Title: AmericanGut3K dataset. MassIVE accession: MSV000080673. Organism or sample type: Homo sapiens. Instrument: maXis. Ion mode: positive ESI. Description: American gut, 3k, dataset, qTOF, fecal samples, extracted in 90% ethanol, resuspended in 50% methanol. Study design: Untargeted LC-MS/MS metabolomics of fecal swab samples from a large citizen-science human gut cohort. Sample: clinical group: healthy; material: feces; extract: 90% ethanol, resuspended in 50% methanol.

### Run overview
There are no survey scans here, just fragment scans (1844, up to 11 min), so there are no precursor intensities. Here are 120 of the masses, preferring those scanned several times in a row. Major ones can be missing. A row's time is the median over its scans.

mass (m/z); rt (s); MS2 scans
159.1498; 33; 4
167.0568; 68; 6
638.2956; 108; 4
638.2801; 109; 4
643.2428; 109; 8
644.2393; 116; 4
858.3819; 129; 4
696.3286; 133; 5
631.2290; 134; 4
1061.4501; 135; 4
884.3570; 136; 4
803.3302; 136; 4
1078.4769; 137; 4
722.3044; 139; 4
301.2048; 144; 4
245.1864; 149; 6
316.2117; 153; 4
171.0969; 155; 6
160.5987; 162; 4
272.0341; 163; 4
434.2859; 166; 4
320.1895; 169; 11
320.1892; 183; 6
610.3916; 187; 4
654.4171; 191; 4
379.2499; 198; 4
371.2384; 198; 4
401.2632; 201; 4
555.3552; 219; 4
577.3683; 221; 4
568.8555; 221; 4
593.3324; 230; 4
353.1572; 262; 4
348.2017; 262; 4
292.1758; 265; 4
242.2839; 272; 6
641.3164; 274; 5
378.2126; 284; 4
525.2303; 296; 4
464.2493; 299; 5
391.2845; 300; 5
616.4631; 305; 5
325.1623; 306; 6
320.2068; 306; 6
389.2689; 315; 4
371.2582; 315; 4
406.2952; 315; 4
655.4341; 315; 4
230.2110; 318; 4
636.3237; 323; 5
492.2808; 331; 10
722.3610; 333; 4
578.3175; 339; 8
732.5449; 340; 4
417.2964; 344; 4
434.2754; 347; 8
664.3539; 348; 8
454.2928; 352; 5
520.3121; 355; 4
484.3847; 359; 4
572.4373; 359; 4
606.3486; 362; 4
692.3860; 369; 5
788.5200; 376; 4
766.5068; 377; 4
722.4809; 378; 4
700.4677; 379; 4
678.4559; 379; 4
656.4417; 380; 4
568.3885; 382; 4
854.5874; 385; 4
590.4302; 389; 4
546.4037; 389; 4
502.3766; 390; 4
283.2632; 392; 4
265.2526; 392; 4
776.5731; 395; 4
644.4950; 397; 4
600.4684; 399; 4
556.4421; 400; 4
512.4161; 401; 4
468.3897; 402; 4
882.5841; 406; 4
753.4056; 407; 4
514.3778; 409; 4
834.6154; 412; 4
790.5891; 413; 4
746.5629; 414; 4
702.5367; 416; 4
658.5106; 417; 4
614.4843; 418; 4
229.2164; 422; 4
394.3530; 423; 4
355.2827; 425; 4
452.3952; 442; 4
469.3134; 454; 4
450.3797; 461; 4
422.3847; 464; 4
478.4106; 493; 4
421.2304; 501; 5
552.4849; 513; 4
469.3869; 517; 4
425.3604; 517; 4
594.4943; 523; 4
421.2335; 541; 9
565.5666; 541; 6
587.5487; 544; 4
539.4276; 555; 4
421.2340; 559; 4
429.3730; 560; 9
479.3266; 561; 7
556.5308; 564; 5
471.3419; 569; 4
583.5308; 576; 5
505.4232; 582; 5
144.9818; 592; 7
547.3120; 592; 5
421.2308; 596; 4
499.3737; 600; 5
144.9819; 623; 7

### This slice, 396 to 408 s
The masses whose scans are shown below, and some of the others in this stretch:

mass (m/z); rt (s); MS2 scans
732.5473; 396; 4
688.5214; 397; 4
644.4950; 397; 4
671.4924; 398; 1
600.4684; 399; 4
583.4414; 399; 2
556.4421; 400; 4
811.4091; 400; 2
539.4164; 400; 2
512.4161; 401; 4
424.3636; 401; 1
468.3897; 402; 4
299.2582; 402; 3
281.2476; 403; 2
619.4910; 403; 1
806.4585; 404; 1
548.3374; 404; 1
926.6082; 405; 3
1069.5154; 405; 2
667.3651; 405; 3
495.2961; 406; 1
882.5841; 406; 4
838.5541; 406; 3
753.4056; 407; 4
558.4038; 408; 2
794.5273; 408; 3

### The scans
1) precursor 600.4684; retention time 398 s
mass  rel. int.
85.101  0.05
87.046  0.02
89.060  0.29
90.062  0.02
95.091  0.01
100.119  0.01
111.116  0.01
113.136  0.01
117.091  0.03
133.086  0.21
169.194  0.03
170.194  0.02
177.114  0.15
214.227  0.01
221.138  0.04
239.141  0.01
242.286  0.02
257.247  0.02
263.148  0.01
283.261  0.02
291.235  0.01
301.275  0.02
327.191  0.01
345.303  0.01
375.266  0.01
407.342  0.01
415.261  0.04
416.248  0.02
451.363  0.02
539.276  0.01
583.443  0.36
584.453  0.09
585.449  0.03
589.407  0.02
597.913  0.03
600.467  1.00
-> The ion is C30H66NO10+. This scan alone may not settle the call.
Annotated peaks:
85.101 C6H13+
89.060 C4H9O2+
117.091 C6H13O2+
169.194 C12H25+
221.138 C10H21O5+
257.247 C16H33O2+
283.261 C18H35O2+
416.248 C17H38NO10+
451.363 C24H51O7+
583.443 C30H63O10+ (loss of NH3)
600.467 precursor

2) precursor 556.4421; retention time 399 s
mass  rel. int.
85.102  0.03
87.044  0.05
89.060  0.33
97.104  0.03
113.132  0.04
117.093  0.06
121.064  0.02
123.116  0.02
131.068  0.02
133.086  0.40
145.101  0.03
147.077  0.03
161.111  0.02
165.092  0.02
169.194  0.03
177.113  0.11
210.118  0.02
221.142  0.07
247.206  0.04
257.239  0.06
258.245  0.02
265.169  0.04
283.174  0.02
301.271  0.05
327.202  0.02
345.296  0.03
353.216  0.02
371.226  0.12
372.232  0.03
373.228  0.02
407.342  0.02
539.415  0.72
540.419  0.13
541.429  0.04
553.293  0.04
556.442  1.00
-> Tentatively Octaethylene glycol monododecyl ether, CCCCCCCCCCCCOCCOCCOCCOCCOCCOCCOCCOCCO or a related isomer (C28H58O9, [M+NH4]+).
Annotated peaks:
85.102 C6H13+
87.044 C4H7O2+
89.060 C4H9O2+
113.132 C8H17+
169.194 C12H25+
221.142 C13H19NO2+•
247.206 C17H27O+
371.226 C16H35O9+
539.415 C28H59O9+ (loss of NH3)
556.442 precursor

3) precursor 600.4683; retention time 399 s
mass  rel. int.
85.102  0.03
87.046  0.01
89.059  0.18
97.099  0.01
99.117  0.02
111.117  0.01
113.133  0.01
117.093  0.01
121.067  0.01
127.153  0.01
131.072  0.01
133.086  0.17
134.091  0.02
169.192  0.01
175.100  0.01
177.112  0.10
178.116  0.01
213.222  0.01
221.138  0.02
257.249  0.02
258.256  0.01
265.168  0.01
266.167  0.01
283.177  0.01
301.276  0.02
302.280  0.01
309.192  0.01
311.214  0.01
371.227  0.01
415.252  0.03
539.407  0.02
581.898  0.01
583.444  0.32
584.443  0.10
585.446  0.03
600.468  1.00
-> Tentatively Polidocanol, CCCCCCCCCCCCOCCOCCOCCOCCOCCOCCOCCOCCOCCO or a related isomer (C30H62O10, [M+NH4]+). Likely class: Organooxygen compounds.
Annotated peaks:
85.102 C6H13+
89.059 C4H9O2+
99.117 C7H15+
113.133 C8H17+
221.138 C10H21O5+
415.252 C18H39O10+
583.444 C30H63O10+ (loss of NH3)
600.468 precursor

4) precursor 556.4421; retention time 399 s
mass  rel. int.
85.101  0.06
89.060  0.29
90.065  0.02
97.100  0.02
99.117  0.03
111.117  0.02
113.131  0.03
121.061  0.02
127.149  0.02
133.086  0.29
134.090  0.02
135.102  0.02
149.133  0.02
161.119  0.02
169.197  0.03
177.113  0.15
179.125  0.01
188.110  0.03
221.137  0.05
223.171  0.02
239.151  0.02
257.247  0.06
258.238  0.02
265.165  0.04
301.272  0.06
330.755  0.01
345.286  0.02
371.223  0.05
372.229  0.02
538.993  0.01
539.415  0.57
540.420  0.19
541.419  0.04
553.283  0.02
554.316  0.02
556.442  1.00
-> Tentatively Octaethylene glycol monododecyl ether, CCCCCCCCCCCCOCCOCCOCCOCCOCCOCCOCCOCCO or a related isomer (C28H58O9, [M+NH4]+).
Annotated peaks:
85.101 C6H13+
89.060 C4H9O2+
99.117 C7H15+
221.137 C10H21O5+
257.247 C16H33O2+
265.165 C12H25O6+
301.272 C18H37O3+
539.415 C28H59O9+ (loss of NH3)
556.442 precursor

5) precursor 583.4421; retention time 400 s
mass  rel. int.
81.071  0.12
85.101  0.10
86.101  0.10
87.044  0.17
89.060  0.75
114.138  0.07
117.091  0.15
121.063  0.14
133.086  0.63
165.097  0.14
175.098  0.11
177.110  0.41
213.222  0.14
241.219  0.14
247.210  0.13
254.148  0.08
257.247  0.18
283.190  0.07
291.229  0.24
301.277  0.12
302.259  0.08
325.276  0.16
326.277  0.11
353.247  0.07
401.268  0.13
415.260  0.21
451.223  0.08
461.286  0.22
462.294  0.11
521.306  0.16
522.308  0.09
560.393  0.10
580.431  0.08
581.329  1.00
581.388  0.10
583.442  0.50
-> Comes out with scan 3, and together they fit one molecule, C30H62O10, as [M+NH4]+ there and [M+H]+ here. That would make the ion C30H63O10+.

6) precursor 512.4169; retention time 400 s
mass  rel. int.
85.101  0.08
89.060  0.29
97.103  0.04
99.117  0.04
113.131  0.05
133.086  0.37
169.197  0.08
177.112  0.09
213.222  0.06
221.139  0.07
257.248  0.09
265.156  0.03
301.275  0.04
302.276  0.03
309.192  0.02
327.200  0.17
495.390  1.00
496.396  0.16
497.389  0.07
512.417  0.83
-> Tentatively Dodecylheptaglycol, CCCCCCCCCCCCOCCOCCOCCOCCOCCOCCOCCO or a related isomer (C26H54O8, [M+NH4]+). Likely class: Organooxygen compounds.
Annotated peaks:
85.101 C6H13+
89.060 C4H9O2+
113.131 C8H17+
213.222 C14H29O+
221.139 C10H21O5+
257.248 C16H33O2+
327.200 C14H31O8+
495.390 C26H55O8+ (loss of NH3)
512.417 precursor

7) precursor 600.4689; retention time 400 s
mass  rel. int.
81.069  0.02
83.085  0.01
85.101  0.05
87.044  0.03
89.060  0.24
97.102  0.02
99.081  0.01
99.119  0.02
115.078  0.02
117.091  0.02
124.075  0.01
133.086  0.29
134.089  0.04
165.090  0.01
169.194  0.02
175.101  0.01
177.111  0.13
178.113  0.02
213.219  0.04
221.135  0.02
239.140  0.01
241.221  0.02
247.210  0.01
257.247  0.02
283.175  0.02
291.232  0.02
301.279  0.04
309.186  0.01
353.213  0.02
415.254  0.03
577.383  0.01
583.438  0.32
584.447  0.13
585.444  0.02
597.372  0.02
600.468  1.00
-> Tentatively Polidocanol, CCCCCCCCCCCCOCCOCCOCCOCCOCCOCCOCCOCCOCCO or a related isomer (C30H62O10, [M+NH4]+). Likely class: Organooxygen compounds.
Annotated peaks:
81.069 C6H9+
83.085 C6H11+
85.101 C6H13+
87.044 C4H7O2+
89.060 C4H9O2+
97.102 C7H13+
99.081 C6H11O+
117.091 C6H13O2+
169.194 C12H25+
257.247 C16H33O2+
283.175 C12H27O7+
291.232 C19H31O2+
415.254 C18H39O10+
583.438 C30H63O10+ (loss of NH3)
600.468 precursor

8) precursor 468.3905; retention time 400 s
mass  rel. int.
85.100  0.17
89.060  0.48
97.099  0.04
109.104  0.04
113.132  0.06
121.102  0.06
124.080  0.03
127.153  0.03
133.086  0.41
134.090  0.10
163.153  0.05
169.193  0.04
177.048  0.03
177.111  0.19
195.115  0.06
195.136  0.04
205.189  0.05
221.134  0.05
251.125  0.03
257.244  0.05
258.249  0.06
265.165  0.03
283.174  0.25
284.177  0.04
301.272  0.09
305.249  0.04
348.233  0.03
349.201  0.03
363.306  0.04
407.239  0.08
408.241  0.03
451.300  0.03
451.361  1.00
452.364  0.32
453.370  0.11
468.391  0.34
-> Tentatively Hexaethylene glycol monododecyl ether, CCCCCCCCCCCCOCCOCCOCCOCCOCCOCCO or a related isomer (C24H50O7, [M+NH4]+).
Annotated peaks:
85.100 C6H13+
113.132 C8H17+
121.102 C9H13+
283.174 C12H27O7+
451.361 C24H51O7+ (loss of NH3)
468.391 precursor

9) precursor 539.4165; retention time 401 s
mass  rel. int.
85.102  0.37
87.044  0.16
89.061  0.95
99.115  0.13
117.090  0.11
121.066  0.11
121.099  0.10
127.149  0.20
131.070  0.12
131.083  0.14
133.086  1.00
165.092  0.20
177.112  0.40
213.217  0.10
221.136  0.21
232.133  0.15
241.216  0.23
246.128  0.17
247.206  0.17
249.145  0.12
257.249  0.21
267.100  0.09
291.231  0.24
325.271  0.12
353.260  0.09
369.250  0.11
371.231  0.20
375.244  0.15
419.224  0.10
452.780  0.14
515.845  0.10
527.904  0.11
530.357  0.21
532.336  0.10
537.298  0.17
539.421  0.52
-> Elutes with scan 2, and together they fit one molecule, C28H58O9, as [M+NH4]+ there and [M+H]+ here. From this scan alone: By mass alone: 165.092 C10H13O2+, 121.066 C8H9O+, 87.044 C4H7O2+. No confident formula. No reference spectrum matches.

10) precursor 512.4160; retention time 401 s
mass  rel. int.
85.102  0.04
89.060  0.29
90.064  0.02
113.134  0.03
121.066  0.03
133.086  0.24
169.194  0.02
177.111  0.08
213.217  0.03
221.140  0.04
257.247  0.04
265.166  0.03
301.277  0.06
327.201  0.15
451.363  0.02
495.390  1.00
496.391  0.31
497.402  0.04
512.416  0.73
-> Tentatively Dodecylheptaglycol, CCCCCCCCCCCCOCCOCCOCCOCCOCCOCCOCCO or a related isomer (C26H54O8, [M+NH4]+). Likely class: Organooxygen compounds.
Annotated peaks:
89.060 C4H9O2+
257.247 C16H33O2+
327.201 C14H31O8+
495.390 C26H55O8+ (loss of NH3)
512.416 precursor

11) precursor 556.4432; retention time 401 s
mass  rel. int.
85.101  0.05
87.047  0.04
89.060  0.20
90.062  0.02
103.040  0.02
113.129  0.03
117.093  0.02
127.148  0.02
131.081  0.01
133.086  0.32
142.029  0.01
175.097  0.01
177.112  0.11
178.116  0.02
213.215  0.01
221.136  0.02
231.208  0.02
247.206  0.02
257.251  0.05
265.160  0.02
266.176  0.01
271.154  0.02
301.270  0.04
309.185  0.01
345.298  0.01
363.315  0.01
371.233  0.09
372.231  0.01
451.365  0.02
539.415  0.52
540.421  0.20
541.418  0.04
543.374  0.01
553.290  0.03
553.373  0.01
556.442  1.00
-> Tentatively Octaethylene glycol monododecyl ether, CCCCCCCCCCCCOCCOCCOCCOCCOCCOCCOCCOCCO or a related isomer (C28H58O9, [M+NH4]+).
Annotated peaks:
85.101 C6H13+
89.060 C4H9O2+
103.040 C4H7O3+
247.206 C17H27O+
539.415 C28H59O9+ (loss of NH3)
556.442 precursor

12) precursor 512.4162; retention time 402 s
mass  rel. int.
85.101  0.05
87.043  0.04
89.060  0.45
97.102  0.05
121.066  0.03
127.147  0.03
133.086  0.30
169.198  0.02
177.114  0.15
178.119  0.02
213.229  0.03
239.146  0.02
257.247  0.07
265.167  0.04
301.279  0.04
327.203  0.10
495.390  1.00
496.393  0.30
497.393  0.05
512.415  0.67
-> Tentatively Dodecylheptaglycol, CCCCCCCCCCCCOCCOCCOCCOCCOCCOCCOCCO or a related isomer (C26H54O8, [M+NH4]+). Likely class: Organooxygen compounds.
Annotated peaks:
85.101 C6H13+
87.043 C4H7O2+
89.060 C4H9O2+
97.102 C7H13+
257.247 C16H33O2+
327.203 C14H31O8+
495.390 C26H55O8+ (loss of NH3)

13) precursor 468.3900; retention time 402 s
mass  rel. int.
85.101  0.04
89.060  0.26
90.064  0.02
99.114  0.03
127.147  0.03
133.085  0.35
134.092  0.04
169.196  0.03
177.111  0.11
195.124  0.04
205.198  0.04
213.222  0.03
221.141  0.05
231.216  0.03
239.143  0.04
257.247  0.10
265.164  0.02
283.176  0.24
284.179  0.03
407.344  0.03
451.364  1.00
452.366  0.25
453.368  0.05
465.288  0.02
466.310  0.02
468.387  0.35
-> Tentatively Hexaethylene glycol monododecyl ether, CCCCCCCCCCCCOCCOCCOCCOCCOCCOCCO or a related isomer (C24H50O7, [M+NH4]+). Likely class: Organooxygen compounds.
Annotated peaks:
257.247 C16H33O2+
283.176 C12H27O7+
451.364 C24H51O7+ (loss of NH3)
468.387 precursor

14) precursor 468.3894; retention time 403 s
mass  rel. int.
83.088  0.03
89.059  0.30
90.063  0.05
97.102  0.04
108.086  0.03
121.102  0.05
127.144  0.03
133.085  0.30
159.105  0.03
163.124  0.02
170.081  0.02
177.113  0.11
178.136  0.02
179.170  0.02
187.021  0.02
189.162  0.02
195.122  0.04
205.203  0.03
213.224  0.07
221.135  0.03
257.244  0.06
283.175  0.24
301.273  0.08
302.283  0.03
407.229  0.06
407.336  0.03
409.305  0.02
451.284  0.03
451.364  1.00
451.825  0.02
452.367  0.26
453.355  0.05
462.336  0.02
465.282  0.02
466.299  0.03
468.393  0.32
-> Tentatively Hexaethylene glycol monododecyl ether, CCCCCCCCCCCCOCCOCCOCCOCCOCCOCCO or a related isomer (C24H50O7, [M+NH4]+). Likely class: Organooxygen compounds.
Annotated peaks:
283.175 C12H27O7+
451.364 C24H51O7+ (loss of NH3)
468.393 precursor

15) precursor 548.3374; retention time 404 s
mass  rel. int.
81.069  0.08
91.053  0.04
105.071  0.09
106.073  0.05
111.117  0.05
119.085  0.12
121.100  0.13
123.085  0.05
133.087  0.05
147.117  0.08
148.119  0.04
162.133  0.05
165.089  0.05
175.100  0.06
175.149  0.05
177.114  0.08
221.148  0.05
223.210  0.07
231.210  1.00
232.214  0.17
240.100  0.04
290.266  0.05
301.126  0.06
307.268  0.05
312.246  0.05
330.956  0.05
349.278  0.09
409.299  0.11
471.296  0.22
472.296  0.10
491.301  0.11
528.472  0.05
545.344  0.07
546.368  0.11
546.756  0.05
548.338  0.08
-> By mass alone: 147.117 C11H15+, 121.100 C9H13+, 119.085 C9H11+, 111.117 C8H15+, 81.069 C6H9+. No confident formula. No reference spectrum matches.

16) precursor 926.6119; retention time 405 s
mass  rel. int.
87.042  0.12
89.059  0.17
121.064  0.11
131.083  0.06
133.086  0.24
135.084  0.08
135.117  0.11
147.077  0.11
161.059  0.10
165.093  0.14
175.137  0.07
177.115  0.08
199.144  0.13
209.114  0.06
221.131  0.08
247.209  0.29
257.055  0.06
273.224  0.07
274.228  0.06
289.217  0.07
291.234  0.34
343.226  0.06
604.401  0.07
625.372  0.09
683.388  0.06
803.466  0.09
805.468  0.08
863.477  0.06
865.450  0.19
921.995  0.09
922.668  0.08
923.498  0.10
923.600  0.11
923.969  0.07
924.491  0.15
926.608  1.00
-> By mass alone: 135.117 C10H15+, 89.059 C4H9O2+. Often a marker: 89.059 (polyethylene glycol unit); isomers are possible. No confident formula. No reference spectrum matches.

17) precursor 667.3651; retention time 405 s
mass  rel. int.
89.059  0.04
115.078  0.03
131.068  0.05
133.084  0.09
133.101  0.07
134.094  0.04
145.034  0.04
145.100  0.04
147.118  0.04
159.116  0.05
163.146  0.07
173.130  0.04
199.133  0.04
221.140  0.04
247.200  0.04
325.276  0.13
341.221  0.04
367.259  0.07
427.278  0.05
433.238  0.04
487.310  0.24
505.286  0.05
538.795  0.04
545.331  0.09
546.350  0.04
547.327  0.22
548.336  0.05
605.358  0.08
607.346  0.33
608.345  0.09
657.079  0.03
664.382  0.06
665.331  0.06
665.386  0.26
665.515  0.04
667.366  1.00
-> Precursor loses C2H4O2 to 607.346. By mass alone: 159.116 C12H15+, 89.059 C4H9O2+. No confident formula. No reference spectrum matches.

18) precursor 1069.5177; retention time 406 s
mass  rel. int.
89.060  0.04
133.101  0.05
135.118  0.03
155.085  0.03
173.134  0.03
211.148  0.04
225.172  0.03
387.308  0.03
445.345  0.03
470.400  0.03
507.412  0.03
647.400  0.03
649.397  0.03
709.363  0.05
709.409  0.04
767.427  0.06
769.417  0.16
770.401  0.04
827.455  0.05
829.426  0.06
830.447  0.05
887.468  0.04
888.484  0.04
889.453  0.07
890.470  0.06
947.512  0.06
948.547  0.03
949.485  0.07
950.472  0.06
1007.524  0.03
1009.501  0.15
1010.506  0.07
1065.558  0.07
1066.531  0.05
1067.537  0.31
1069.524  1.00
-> Tentative composition C51H82NaO22+.
Annotated peaks:
89.060 C4H9O2+
135.118 C10H15+
155.085 C12H11+
211.148 C16H19+
387.308 C22H43O5+
709.409 C36H62NaO12+
767.427 C33H67O19+
770.401 C37H63NaO15+•
829.426 C34H69O22+
889.453 C45H70NaO16+
1069.524 precursor

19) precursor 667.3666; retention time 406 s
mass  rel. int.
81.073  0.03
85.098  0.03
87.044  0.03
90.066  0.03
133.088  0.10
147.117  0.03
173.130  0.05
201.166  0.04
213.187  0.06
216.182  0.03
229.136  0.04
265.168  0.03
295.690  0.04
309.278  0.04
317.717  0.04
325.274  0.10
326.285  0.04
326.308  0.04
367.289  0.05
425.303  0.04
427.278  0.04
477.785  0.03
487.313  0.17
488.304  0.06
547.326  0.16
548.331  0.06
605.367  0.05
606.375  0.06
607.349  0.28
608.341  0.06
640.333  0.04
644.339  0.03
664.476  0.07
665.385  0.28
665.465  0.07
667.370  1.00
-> By mass alone: 147.117 C11H15+, 87.044 C4H7O2+. No confident formula. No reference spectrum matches.

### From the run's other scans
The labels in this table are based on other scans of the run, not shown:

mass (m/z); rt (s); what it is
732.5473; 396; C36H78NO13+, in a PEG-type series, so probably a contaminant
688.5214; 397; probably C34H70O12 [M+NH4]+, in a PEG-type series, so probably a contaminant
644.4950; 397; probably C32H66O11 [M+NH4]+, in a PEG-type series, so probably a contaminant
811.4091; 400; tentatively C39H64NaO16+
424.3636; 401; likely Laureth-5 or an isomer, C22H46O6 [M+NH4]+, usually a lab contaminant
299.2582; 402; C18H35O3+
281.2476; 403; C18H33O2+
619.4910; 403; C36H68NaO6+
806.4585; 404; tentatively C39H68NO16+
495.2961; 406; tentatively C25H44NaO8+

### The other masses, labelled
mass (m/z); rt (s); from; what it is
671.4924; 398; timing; probably [M+H]+ of the molecule that gives 688.5214 (C34H70O12), in a PEG-type series, so probably a contaminant
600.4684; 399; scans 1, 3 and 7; tentatively Polidocanol or an isomer, C30H62O10 [M+NH4]+, usually a lab contaminant
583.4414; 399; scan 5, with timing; probably [M+H]+ of the molecule that gives 600.4684 (tentatively Polidocanol or an isomer), usually a lab contaminant
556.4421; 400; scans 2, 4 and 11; tentatively Octaethylene glycol monododecyl ether or an isomer, C28H58O9 [M+NH4]+, usually a lab contaminant
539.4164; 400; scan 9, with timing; probably [M+H]+ of the molecule that gives 556.4421 (tentatively Octaethylene glycol monododecyl ether or an isomer), usually a lab contaminant
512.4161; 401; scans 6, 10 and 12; tentatively Dodecylheptaglycol or an isomer, C26H54O8 [M+NH4]+, usually a lab contaminant
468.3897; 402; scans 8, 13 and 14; tentatively Hexaethylene glycol monododecyl ether or an isomer, C24H50O7 [M+NH4]+, usually a lab contaminant
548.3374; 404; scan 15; unlabelled
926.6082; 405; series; probably an ethoxylated polymer, one of a series 44.026 Da apart in neutral mass
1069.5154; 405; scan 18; tentatively C51H82NaO22+
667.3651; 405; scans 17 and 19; unlabelled
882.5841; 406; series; probably an ethoxylated polymer, one of a series 44.026 Da apart in neutral mass
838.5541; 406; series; probably an ethoxylated polymer, one of a series 44.026 Da apart in neutral mass
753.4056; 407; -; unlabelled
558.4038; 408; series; probably an ethoxylated polymer, one of a series 44.026 Da apart in neutral mass
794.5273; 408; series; probably an ethoxylated polymer, one of a series 44.026 Da apart in neutral mass

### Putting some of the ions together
- At 397 s, 2 masses probably come from one molecule, C34H70O12, in a PEG-type series, so probably a contaminant: 688.5214 [M+NH4]+ and 671.4924 [M+H]+.
- At 399 s, 2 masses probably come from one molecule, tentatively Polidocanol or an isomer (C30H62O10), usually a lab contaminant: 600.4684 [M+NH4]+ and 583.4414 [M+H]+.
- At 400 s, 2 masses probably come from one molecule, tentatively Octaethylene glycol monododecyl ether or an isomer (C28H58O9), usually a lab contaminant: 556.4421 [M+NH4]+ and 539.4164 [M+H]+.